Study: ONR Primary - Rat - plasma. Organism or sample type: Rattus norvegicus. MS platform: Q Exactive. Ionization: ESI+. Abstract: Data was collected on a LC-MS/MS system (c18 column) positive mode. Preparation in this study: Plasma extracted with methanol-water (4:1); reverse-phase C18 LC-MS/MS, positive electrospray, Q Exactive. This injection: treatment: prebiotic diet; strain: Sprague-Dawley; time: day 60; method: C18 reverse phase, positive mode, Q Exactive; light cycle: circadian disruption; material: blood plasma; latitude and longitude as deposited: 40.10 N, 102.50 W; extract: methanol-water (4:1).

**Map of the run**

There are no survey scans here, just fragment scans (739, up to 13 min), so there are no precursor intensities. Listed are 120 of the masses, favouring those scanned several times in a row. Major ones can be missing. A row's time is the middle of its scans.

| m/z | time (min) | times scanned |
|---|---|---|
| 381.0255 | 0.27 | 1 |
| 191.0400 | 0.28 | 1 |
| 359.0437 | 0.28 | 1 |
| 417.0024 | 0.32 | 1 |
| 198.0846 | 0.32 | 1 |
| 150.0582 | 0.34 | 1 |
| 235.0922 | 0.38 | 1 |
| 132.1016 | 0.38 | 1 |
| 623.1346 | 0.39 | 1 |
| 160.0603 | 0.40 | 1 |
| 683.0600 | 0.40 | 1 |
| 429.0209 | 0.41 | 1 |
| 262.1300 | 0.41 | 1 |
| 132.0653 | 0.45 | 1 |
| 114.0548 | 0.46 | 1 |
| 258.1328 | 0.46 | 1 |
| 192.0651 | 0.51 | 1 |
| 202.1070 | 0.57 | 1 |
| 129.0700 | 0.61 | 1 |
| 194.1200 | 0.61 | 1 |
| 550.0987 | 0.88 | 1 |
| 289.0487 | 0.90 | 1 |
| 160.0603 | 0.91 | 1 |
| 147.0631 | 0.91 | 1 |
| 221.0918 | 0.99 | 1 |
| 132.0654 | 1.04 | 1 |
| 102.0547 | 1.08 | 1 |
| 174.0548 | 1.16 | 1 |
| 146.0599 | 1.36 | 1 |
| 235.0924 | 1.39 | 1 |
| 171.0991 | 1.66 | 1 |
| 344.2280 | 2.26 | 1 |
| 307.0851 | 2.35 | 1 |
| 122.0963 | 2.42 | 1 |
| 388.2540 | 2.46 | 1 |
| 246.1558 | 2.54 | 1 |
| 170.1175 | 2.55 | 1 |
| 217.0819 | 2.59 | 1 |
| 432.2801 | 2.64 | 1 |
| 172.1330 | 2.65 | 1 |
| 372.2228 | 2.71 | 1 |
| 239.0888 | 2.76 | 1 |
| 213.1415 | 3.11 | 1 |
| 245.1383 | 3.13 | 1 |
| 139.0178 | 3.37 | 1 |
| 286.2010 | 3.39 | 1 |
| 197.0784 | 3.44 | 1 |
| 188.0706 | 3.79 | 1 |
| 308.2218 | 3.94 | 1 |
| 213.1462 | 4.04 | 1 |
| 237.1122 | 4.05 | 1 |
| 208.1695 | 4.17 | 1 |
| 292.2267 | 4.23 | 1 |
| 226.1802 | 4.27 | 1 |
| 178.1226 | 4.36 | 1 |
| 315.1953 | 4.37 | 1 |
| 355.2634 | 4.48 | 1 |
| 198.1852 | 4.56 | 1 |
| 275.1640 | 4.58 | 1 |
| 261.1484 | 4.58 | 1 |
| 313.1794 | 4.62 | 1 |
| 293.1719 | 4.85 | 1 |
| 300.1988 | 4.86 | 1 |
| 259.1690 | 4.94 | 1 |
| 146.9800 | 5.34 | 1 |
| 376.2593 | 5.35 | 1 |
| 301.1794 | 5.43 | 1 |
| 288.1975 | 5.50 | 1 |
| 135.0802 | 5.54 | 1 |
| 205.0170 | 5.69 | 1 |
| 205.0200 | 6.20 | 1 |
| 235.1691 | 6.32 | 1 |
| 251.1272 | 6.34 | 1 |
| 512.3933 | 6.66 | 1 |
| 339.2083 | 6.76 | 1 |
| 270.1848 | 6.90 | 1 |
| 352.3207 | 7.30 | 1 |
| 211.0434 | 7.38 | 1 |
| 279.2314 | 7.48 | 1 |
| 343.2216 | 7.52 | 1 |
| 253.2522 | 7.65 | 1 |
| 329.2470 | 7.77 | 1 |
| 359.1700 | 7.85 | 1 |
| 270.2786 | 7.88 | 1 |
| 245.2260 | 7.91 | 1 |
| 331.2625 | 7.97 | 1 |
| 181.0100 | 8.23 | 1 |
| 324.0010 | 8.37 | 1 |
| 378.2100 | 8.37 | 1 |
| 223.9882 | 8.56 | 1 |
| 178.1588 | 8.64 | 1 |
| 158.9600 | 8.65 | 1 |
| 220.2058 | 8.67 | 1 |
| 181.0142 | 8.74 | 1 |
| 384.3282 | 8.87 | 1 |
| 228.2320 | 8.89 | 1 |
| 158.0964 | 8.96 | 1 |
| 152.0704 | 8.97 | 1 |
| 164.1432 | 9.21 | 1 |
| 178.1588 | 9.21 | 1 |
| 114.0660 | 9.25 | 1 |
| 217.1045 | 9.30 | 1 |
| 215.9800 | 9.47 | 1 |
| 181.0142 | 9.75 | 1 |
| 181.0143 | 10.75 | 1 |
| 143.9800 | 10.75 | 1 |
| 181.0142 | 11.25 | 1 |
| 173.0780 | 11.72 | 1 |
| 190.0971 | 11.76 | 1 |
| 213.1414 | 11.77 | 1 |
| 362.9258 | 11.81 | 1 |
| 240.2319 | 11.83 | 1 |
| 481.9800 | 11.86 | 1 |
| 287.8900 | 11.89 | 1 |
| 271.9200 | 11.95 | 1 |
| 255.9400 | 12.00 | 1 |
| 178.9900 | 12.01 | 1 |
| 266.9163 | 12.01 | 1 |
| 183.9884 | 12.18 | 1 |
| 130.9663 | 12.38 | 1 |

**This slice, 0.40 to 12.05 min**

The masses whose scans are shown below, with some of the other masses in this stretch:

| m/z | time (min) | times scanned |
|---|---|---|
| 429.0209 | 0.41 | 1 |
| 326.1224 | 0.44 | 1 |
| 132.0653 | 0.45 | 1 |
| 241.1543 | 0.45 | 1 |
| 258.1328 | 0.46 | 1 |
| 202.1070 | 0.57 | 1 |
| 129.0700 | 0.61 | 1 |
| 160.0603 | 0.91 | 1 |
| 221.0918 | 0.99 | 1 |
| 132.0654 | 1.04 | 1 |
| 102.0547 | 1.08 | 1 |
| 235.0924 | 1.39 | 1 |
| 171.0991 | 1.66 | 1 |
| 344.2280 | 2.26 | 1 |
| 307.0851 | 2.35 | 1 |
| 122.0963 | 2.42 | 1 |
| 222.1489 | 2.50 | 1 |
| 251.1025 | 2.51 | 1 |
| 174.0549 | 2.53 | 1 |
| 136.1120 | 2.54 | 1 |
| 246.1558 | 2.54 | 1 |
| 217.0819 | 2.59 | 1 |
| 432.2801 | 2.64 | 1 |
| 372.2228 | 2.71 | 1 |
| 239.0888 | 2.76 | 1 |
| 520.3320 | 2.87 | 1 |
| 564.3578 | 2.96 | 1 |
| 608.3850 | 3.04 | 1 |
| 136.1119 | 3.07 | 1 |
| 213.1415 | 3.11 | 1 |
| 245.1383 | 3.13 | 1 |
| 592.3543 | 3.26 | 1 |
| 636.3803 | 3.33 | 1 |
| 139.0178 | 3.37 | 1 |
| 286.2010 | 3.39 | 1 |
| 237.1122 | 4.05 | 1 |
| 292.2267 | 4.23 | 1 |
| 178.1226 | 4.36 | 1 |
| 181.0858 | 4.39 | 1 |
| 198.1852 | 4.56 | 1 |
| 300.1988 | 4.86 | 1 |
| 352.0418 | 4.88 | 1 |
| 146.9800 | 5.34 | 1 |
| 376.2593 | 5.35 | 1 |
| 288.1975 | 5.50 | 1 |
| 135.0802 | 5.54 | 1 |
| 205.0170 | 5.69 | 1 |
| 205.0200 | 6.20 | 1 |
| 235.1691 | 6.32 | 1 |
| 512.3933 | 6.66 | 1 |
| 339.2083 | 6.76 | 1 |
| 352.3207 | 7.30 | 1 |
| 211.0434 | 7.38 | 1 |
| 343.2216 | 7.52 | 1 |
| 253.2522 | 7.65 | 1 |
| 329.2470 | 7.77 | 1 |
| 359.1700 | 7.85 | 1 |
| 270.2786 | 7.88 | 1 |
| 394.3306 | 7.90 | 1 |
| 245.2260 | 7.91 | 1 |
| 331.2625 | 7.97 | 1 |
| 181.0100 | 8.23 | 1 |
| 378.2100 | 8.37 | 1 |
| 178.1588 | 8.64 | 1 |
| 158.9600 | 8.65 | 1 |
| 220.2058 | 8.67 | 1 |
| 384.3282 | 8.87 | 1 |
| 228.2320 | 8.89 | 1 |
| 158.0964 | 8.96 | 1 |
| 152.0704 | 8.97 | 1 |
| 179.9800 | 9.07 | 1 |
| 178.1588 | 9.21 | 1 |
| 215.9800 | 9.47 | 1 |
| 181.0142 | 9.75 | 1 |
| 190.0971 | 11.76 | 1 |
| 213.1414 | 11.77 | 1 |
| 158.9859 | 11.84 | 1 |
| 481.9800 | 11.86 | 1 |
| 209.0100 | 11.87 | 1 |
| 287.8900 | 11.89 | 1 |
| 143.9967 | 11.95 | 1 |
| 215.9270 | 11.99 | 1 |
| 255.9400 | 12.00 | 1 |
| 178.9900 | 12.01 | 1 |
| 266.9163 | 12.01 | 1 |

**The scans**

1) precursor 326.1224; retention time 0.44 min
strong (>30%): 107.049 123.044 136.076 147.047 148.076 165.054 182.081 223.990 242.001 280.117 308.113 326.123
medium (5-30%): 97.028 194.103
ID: Tentative composition C15H20NO7+. Class: Carboxylic acids and derivatives.
Peaks: m/z 97.028 C5H5O2+ | m/z 107.049 C7H7O+ | m/z 123.044 C7H7O2+ | m/z 136.076 C8H10NO+ | m/z 148.076 C9H10NO+ | m/z 165.054 C9H9O3+ | m/z 182.081 C9H12NO3+ | m/z 194.103 C7H16NO5+ | m/z 280.117 C14H18NO5+ (CH2O2 lost) | m/z 308.113 C15H18NO6+ (H2O lost) | m/z 326.123 C15H20NO7+ precursor
Structure candidates for C15H21NO8 [M+H-H2O]+, most likely first: N-Fructosyl tyrosine, O=C(O)C(Cc1ccc(O)cc1)NCC1(O)OC(CO)C(O)C1O 0.26 | N-(1-deoxy-fructopyranos-1-yl)-tyrosine betaine, O=C(O)C(Cc1ccc(O)cc1)NCC1(O)OCC(O)C(O)C1O 0.11 | O=C(O)C(Cc1ccc(O)cc1)NCC(=O)C(O)C(O)C(O)CO 0.09 | O=C(O)C(Cc1ccc(O)cc1)NC1(CO)OC(CO)C(O)C1O 0.04 | something else 0.50

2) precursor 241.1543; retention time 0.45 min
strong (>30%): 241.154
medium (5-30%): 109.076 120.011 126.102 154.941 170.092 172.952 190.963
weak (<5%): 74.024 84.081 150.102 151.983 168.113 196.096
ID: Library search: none. Formula: undetermined. Mass differences fit C2H7N to 196.096. Fragments with one fitting formula: 170.092 C7H12N3O2+, 168.113 C8H14N3O+, 109.076 C6H9N2+, 84.081 C5H10N+, 74.024 C2H4NO2+.

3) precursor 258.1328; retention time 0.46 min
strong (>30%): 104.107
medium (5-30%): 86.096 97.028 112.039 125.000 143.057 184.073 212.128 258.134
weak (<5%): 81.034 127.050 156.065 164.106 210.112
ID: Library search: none. Candidate ion formulas, none certain: C12H20NO5+ 0.83. If right, neutral C12H19NO5, [M+H]+. If C12H20NO5+: assigned ions: 212.128 C11H18NO3+, 164.106 C10H14NO+, 112.039 C5H6NO2+, 104.107 C5H14NO+, 97.028 C5H5O2+, 86.096 C5H12N+. Mass differences fit CH2O2 to 212.128.

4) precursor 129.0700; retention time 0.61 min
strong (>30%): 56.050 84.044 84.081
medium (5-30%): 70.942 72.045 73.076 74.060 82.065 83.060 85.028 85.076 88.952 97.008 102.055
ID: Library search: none. Formula: undetermined.

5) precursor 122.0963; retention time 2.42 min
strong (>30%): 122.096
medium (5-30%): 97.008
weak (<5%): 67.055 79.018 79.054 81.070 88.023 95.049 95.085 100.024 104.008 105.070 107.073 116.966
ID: The ion is C8H12N+.

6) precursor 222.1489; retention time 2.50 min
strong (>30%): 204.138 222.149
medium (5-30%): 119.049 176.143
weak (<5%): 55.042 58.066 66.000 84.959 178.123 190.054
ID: The ion is C13H20NO2+.
Peaks: m/z 58.066 C3H8N+ | m/z 119.049 C8H7O+ | m/z 176.143 C12H18N+ (CH2O2 lost) | m/z 178.123 C11H16NO+ (C2H4O lost) | m/z 204.138 C13H18NO+ (H2O lost) | m/z 222.149 C13H20NO2+ precursor

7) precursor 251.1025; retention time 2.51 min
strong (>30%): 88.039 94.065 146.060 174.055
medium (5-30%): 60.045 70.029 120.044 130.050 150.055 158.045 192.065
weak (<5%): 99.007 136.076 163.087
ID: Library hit: CC(=O)NC(CC(=O)c1ccccc1N)C(=O)O; C12H14N2O4; [M+H]+. A positional isomer or stereoisomer could give the same spectrum.
Peaks: m/z 60.045 C2H6NO+ | m/z 70.029 C3H4NO+ | m/z 88.039 C3H6NO2+ | m/z 94.065 C6H8N+ (*c1ccccc1N) | m/z 99.007 C4H3O3+ | m/z 120.044 C7H6NO+ (*C(=O)c1ccccc1N) | m/z 130.050 C5H8NO3+ (*CC(NC(C)=O)C(=O)O) | m/z 136.076 C8H10NO+ (*CC(=O)c1ccccc1N) | m/z 146.060 C9H8NO+ | m/z 150.055 C8H8NO2+ | m/z 158.045 C6H8NO4+ (*C(=O)CC(NC(C)=O)C(=O)O) | m/z 163.087 C9H11N2O+ (C3H4O3 lost) | m/z 174.055 C10H8NO2+ (C2H7NO2 lost) | m/z 192.065 C10H10NO3+ (*C(CC(=O)c1ccccc1N)C(=O)O)

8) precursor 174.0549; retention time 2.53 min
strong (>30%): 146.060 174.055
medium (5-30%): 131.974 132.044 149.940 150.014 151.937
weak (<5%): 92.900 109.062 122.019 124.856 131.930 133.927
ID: Tentative composition C10H8NO2+. May be an in-source fragment.
Peaks: m/z 132.044 C8H6NO+ (C2H2O lost) | m/z 146.060 C9H8NO+ (CO lost) | m/z 174.055 C10H8NO2+ precursor

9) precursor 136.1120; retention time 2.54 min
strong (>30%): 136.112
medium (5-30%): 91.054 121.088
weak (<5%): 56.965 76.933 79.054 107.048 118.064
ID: The ion is C9H14N+.
Peaks: m/z 79.054 C6H7+ (C3H7N lost) | m/z 91.054 C7H7+ (C2H7N lost) | m/z 121.088 C8H11N+• | m/z 136.112 C9H14N+ precursor

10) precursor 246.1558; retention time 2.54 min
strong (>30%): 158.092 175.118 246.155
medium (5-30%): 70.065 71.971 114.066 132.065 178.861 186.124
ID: Likely formula C9H19N5O3 ([M+H]+, ion C9H20N5O3+). Class: Carboxylic acids and derivatives.
Peaks: m/z 70.065 C4H8N+ | m/z 114.066 C4H8N3O+ | m/z 132.065 C5H10NO3+ | m/z 158.092 C6H12N3O2+ (C3H8N2O lost) | m/z 175.118 C6H15N4O2+ (C3H5NO lost) | m/z 186.124 C8H16N3O2+ (CH4N2O lost) | m/z 246.155 C9H20N5O3+ precursor
Structure candidates for C9H19N5O3 [M+H]+, most likely first: alanylarginine, CC(N)C(=O)NC(CCCN=C(N)N)C(=O)O 0.19 | Arginylalanine, CC(NC(=O)C(N)CCCNC(=N)N)C(=O)O 0.06 | something else 0.75

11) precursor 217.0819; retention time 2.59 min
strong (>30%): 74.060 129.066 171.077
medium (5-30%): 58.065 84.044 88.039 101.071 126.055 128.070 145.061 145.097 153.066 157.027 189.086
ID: The ion is C8H13N2O5+. Class: Carboxylic acids and derivatives.
Peaks: m/z 58.065 C3H8N+ | m/z 74.060 C3H8NO+ | m/z 84.044 C4H6NO+ | m/z 88.039 C3H6NO2+ | m/z 101.071 C4H9N2O+ | m/z 126.055 C6H8NO2+ (C2H5NO3 lost) | m/z 128.070 C6H10NO2+ (C2H3NO3 lost) | m/z 129.066 C5H9N2O2+ (C3H4O3 lost) | m/z 145.061 C5H9N2O3+ (C3H4O2 lost) | m/z 145.097 C6H13N2O2+ (C2O3 lost) | m/z 153.066 C7H9N2O2+ (CH2O2 + H2O lost) | m/z 171.077 C7H11N2O3+ (CH2O2 lost) | m/z 189.086 C7H13N2O4+ (CO lost)
Structure candidates for C8H14N2O6 [M+H-H2O]+, most likely first: Thr-Asp, CC(O)C(N)C(=O)NC(CC(=O)O)C(=O)O 0.44 | something else 0.56

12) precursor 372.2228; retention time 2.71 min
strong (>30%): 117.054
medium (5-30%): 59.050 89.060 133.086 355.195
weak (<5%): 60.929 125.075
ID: Likely COC(=O)COCCOCCOCCOCCOCCOCCO (C15H30O9, [M+NH4]+). Class: Carboxylic acids and derivatives.
Peaks: m/z 59.050 C3H7O+ | m/z 89.060 C4H9O2+ (*CCOCCO) | m/z 117.054 C5H9O3+ | m/z 133.086 C6H13O3+ (*CCOCCOCCO) | m/z 355.195 C15H31O9+ (NH3 lost)
Structure candidates for C15H30O9 [M+NH4]+, most likely first: COC(=O)COCCOCCOCCOCCOCCOCCO 0.71 | O=C(O)CCOCCOCCOCCOCCOCCOCCO 0.05 | something else 0.24

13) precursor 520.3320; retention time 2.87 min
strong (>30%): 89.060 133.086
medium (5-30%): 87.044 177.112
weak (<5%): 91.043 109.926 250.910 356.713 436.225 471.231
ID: [M+NH4]+ of C22H46O12: undecaethylene glycol, OCCOCCOCCOCCOCCOCCOCCOCCOCCOCCOCCO. Class: Organooxygen compounds.
Peaks: m/z 87.044 C4H7O2+ | m/z 89.060 C4H9O2+ (*CCOCCO) | m/z 133.086 C6H13O3+ (*CCOCCOCCO) | m/z 177.112 C8H17O4+ (*CCOCCOCCOCCO)
Structure candidates for C22H46O12 [M+NH4]+, most likely first: undecaethylene glycol, OCCOCCOCCOCCOCCOCCOCCOCCOCCOCCOCCO 0.95 | something else 0.05

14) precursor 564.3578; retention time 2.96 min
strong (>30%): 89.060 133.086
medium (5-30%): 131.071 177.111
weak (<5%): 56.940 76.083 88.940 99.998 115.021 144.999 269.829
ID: [M+NH4]+ of C24H50O13: dodecaethylene glycol, OCCOCCOCCOCCOCCOCCOCCOCCOCCOCCOCCOCCO. Class: Organooxygen compounds.
Peaks: m/z 89.060 C4H9O2+ (*CCOCCO) | m/z 131.071 C6H11O3+ | m/z 133.086 C6H13O3+ (*CCOCCOCCO) | m/z 177.111 C8H17O4+ (*CCOCCOCCOCCO)
Structure candidates for C24H50O13 [M+NH4]+, most likely first: dodecaethylene glycol, OCCOCCOCCOCCOCCOCCOCCOCCOCCOCCOCCOCCO 0.95 | something else 0.05

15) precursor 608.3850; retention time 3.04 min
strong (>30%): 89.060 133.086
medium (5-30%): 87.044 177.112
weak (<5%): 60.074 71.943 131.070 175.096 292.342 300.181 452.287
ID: [M+NH4]+ of C26H54O14: HO-PEG13-OH, OCCOCCOCCOCCOCCOCCOCCOCCOCCOCCOCCOCCOCCO.
Peaks: m/z 87.044 C4H7O2+ | m/z 89.060 C4H9O2+ (*CCOCCO) | m/z 131.070 C6H11O3+ | m/z 133.086 C6H13O3+ (*CCOCCOCCO) | m/z 177.112 C8H17O4+ (*CCOCCOCCOCCO)
Structure candidates for C26H54O14 [M+NH4]+, most likely first: HO-PEG13-OH, OCCOCCOCCOCCOCCOCCOCCOCCOCCOCCOCCOCCOCCO 0.97 | something else 0.03

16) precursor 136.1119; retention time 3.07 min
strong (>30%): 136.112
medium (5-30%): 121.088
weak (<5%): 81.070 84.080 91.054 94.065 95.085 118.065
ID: The ion is C9H14N+.
Peaks: m/z 81.070 C6H9+ (C3H5N lost) | m/z 84.080 C5H10N+ (C4H4 lost) | m/z 91.054 C7H7+ (C2H7N lost) | m/z 94.065 C6H8N+ (C3H6 lost) | m/z 95.085 C7H11+ (C2H3N lost) | m/z 121.088 C8H11N+• | m/z 136.112 C9H14N+ precursor

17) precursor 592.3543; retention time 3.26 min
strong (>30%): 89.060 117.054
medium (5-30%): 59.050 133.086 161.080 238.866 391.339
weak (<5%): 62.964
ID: Likely COC(=O)COCCOCCOCCOCCOCCOCCOCCOCCOCCOCCOCCO (C25H50O14, [M+NH4]+). Class: Carboxylic acids and derivatives.
Peaks: m/z 59.050 C3H7O+ | m/z 89.060 C4H9O2+ (*CCOCCO) | m/z 117.054 C5H9O3+ | m/z 133.086 C6H13O3+ (*CCOCCOCCO) | m/z 161.080 C7H13O4+
Structure candidates for C25H50O14 [M+NH4]+, most likely first: COC(=O)COCCOCCOCCOCCOCCOCCOCCOCCOCCOCCOCCO 0.72 | something else 0.28

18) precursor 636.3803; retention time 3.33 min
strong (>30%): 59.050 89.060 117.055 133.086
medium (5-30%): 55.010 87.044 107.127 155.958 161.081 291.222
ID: Likely COC(=O)COCCOCCOCCOCCOCCOCCOCCOCCOCCOCCOCCOCCO (C27H54O15, [M+NH4]+).
Peaks: m/z 59.050 C3H7O+ | m/z 87.044 C4H7O2+ | m/z 89.060 C4H9O2+ (*CCOCCO) | m/z 117.055 C5H9O3+ | m/z 133.086 C6H13O3+ (*CCOCCOCCO) | m/z 161.081 C7H13O4+
Structure candidates for C27H54O15 [M+NH4]+, most likely first: COC(=O)COCCOCCOCCOCCOCCOCCOCCOCCOCCOCCOCCOCCO 0.73 | O=C(O)CCOCCOCCOCCOCCOCCOCCOCCOCCOCCOCCOCCOCCO 0.06 | something else 0.21

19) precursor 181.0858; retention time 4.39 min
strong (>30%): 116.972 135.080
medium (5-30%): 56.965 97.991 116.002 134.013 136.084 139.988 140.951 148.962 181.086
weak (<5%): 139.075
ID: Likely formula C10H12O3 ([M+H]+, ion C10H13O3+).

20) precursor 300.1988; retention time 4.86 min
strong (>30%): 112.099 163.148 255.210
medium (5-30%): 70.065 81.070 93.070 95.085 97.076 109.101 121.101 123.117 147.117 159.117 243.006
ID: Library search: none. Formula: undetermined. Fragments with one fitting formula: 163.148 C12H19+, 123.117 C9H15+, 121.101 C9H13+, 109.101 C8H13+, 97.076 C5H9N2+, 95.085 C7H11+, 93.070 C7H9+, 81.070 C6H9+, 70.065 C4H8N+. Commonly read as 70.065 (proline immonium), though other structures fit.

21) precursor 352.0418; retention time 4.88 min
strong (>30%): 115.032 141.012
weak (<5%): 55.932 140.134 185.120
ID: Tentatively Meloxicam, Cc1cnc(NC(=O)C2=C(O)c3ccccc3S(=O)(=O)N2C)s1 (C14H13N3O4S2, [M+H]+).
Peaks: m/z 115.032 C4H7N2S+ | m/z 141.012 C5H5N2OS+
Structure candidates for C14H13N3O4S2 [M+H]+, most likely first: Meloxicam, Cc1cnc(NC(=O)C2=C(O)c3ccccc3S(=O)(=O)N2C)s1 0.79 | something else 0.21

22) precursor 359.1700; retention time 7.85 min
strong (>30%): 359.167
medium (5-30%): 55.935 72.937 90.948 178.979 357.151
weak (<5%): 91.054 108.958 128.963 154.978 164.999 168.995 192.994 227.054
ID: Likely iron adduct ion: FeC17H35O2S+.

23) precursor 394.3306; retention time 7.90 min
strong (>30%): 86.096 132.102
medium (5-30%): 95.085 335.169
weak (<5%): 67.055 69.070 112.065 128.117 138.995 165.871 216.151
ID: Probably FA 18:2 amide of leucine, C24H43NO3, as [M+H]+.
Peaks: m/z 67.055 C5H7+ | m/z 86.096 C5H12N+ | m/z 95.085 C7H11+ | m/z 132.102 C6H14NO2+

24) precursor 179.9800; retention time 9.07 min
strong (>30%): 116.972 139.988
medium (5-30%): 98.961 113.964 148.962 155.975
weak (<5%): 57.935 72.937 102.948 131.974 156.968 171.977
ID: Likely inorganic or metal-containing ion.

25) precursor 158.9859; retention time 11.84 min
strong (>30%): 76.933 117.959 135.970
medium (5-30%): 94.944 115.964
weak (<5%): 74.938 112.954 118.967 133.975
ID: Likely inorganic or metal-containing ion.

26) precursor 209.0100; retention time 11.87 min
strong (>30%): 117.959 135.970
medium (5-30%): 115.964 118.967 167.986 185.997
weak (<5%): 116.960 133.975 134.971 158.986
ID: Likely inorganic or metal-containing ion.

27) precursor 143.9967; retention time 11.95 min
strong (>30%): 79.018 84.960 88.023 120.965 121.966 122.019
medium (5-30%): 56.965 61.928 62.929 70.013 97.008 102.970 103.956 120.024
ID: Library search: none. Formula: undetermined. Fragments with one fitting formula: 79.018 C5H3O+.

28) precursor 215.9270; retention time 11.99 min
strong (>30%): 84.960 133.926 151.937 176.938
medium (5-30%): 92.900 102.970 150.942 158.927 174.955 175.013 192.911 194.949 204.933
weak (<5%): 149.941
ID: Likely inorganic or metal-containing ion.

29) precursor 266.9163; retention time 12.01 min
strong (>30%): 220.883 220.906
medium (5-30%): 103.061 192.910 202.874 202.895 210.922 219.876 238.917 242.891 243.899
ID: Likely inorganic or metal-containing ion.

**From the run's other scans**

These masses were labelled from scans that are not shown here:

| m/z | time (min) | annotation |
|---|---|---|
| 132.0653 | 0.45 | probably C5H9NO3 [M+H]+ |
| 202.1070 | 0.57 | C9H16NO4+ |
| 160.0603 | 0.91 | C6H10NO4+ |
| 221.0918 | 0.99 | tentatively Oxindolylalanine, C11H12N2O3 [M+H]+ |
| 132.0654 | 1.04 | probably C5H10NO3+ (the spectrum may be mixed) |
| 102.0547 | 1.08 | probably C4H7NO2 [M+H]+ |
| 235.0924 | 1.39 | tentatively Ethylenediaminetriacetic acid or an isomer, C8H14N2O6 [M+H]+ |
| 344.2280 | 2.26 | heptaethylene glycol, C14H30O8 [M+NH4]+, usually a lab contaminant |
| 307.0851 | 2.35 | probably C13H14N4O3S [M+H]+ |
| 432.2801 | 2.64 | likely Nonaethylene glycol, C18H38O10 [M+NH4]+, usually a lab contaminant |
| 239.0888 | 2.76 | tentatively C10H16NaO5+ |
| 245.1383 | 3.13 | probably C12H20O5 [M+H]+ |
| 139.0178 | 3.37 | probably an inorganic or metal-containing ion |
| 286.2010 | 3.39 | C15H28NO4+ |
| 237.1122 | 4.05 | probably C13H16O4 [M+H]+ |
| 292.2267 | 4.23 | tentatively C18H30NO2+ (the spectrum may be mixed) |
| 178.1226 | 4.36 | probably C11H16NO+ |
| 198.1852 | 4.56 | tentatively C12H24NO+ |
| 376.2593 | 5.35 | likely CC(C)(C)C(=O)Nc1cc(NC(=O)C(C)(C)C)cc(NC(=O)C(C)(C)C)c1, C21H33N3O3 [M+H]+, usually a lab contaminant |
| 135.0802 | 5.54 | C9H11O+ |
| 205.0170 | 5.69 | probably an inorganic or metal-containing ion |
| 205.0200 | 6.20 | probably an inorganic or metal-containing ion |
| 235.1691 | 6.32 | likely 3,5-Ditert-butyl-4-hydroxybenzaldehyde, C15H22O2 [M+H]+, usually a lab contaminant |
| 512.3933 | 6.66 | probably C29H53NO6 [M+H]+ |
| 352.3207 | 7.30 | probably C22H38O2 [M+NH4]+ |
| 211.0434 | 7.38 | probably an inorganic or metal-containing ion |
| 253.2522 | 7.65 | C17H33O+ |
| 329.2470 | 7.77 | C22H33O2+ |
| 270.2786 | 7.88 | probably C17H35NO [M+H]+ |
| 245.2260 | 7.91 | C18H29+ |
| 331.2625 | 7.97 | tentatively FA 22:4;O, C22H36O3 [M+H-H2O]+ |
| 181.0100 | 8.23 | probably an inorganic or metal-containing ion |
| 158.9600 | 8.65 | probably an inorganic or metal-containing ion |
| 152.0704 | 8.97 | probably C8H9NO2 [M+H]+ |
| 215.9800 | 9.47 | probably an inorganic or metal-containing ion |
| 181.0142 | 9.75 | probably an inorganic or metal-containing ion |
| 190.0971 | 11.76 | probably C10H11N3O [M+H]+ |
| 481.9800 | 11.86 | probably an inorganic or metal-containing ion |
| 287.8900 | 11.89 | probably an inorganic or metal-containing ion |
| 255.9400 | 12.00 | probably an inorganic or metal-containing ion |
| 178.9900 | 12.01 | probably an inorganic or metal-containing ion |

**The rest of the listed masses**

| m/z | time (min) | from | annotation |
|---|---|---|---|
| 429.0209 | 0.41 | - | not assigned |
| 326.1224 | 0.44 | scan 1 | tentatively C15H20NO7+ |
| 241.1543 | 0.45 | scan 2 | not assigned |
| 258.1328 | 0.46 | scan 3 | not assigned |
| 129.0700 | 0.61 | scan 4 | not assigned |
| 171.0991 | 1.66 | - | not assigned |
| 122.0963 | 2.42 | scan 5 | probably C8H12N+ |
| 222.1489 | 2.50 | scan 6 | C13H20NO2+ |
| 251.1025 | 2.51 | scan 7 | putatively CC(=O)NC(CC(=O)c1ccccc1N)C(=O)O, C12H14N2O4 [M+H]+ |
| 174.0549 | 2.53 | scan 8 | tentatively C10H8NO2+ |
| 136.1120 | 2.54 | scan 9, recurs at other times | C9H14N+ (perhaps background, or a peak's tail) |
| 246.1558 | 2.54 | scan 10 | probably C9H19N5O3 [M+H]+ |
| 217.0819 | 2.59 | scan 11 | C8H13N2O5+ |
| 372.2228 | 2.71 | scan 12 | likely COC(=O)COCCOCCOCCOCCOCCOCCO, C15H30O9 [M+NH4]+, usually a lab contaminant |
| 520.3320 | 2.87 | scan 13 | undecaethylene glycol, C22H46O12 [M+NH4]+, usually a lab contaminant |
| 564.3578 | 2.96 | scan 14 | dodecaethylene glycol, C24H50O13 [M+NH4]+, usually a lab contaminant |
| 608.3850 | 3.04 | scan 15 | HO-PEG13-OH, C26H54O14 [M+NH4]+, usually a lab contaminant |
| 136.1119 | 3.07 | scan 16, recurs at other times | C9H14N+ (perhaps background, or a peak's tail) |
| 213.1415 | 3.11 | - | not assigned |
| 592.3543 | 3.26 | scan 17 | likely COC(=O)COCCOCCOCCOCCOCCOCCOCCOCCOCCOCCOCCO, C25H50O14 [M+NH4]+, usually a lab contaminant |
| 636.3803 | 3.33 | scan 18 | likely COC(=O)COCCOCCOCCOCCOCCOCCOCCOCCOCCOCCOCCOCCO, C27H54O15 [M+NH4]+, usually a lab contaminant |
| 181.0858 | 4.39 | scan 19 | probably C10H12O3 [M+H]+ |
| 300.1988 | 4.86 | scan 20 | not assigned |
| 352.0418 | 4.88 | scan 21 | tentatively Meloxicam, C14H13N3O4S2 [M+H]+ |
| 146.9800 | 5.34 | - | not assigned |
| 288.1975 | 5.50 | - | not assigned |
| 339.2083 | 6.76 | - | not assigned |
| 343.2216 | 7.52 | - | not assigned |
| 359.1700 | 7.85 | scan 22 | probably an iron adduct ion |
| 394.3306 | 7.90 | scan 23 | likely FA 18:2 amide of leucine, C24H43NO3 [M+H]+ |
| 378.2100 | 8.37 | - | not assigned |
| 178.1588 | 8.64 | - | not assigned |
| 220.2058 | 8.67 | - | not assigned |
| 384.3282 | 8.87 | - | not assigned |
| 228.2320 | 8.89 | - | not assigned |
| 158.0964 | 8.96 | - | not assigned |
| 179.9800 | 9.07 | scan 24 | probably an inorganic or metal-containing ion |
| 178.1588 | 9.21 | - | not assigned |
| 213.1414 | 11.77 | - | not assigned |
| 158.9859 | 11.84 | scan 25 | probably an inorganic or metal-containing ion |
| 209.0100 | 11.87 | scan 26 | probably an inorganic or metal-containing ion |
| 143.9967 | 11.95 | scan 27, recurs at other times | not assigned (perhaps background, or a peak's tail) |
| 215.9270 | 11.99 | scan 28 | probably an inorganic or metal-containing ion |
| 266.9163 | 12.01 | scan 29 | probably an inorganic or metal-containing ion |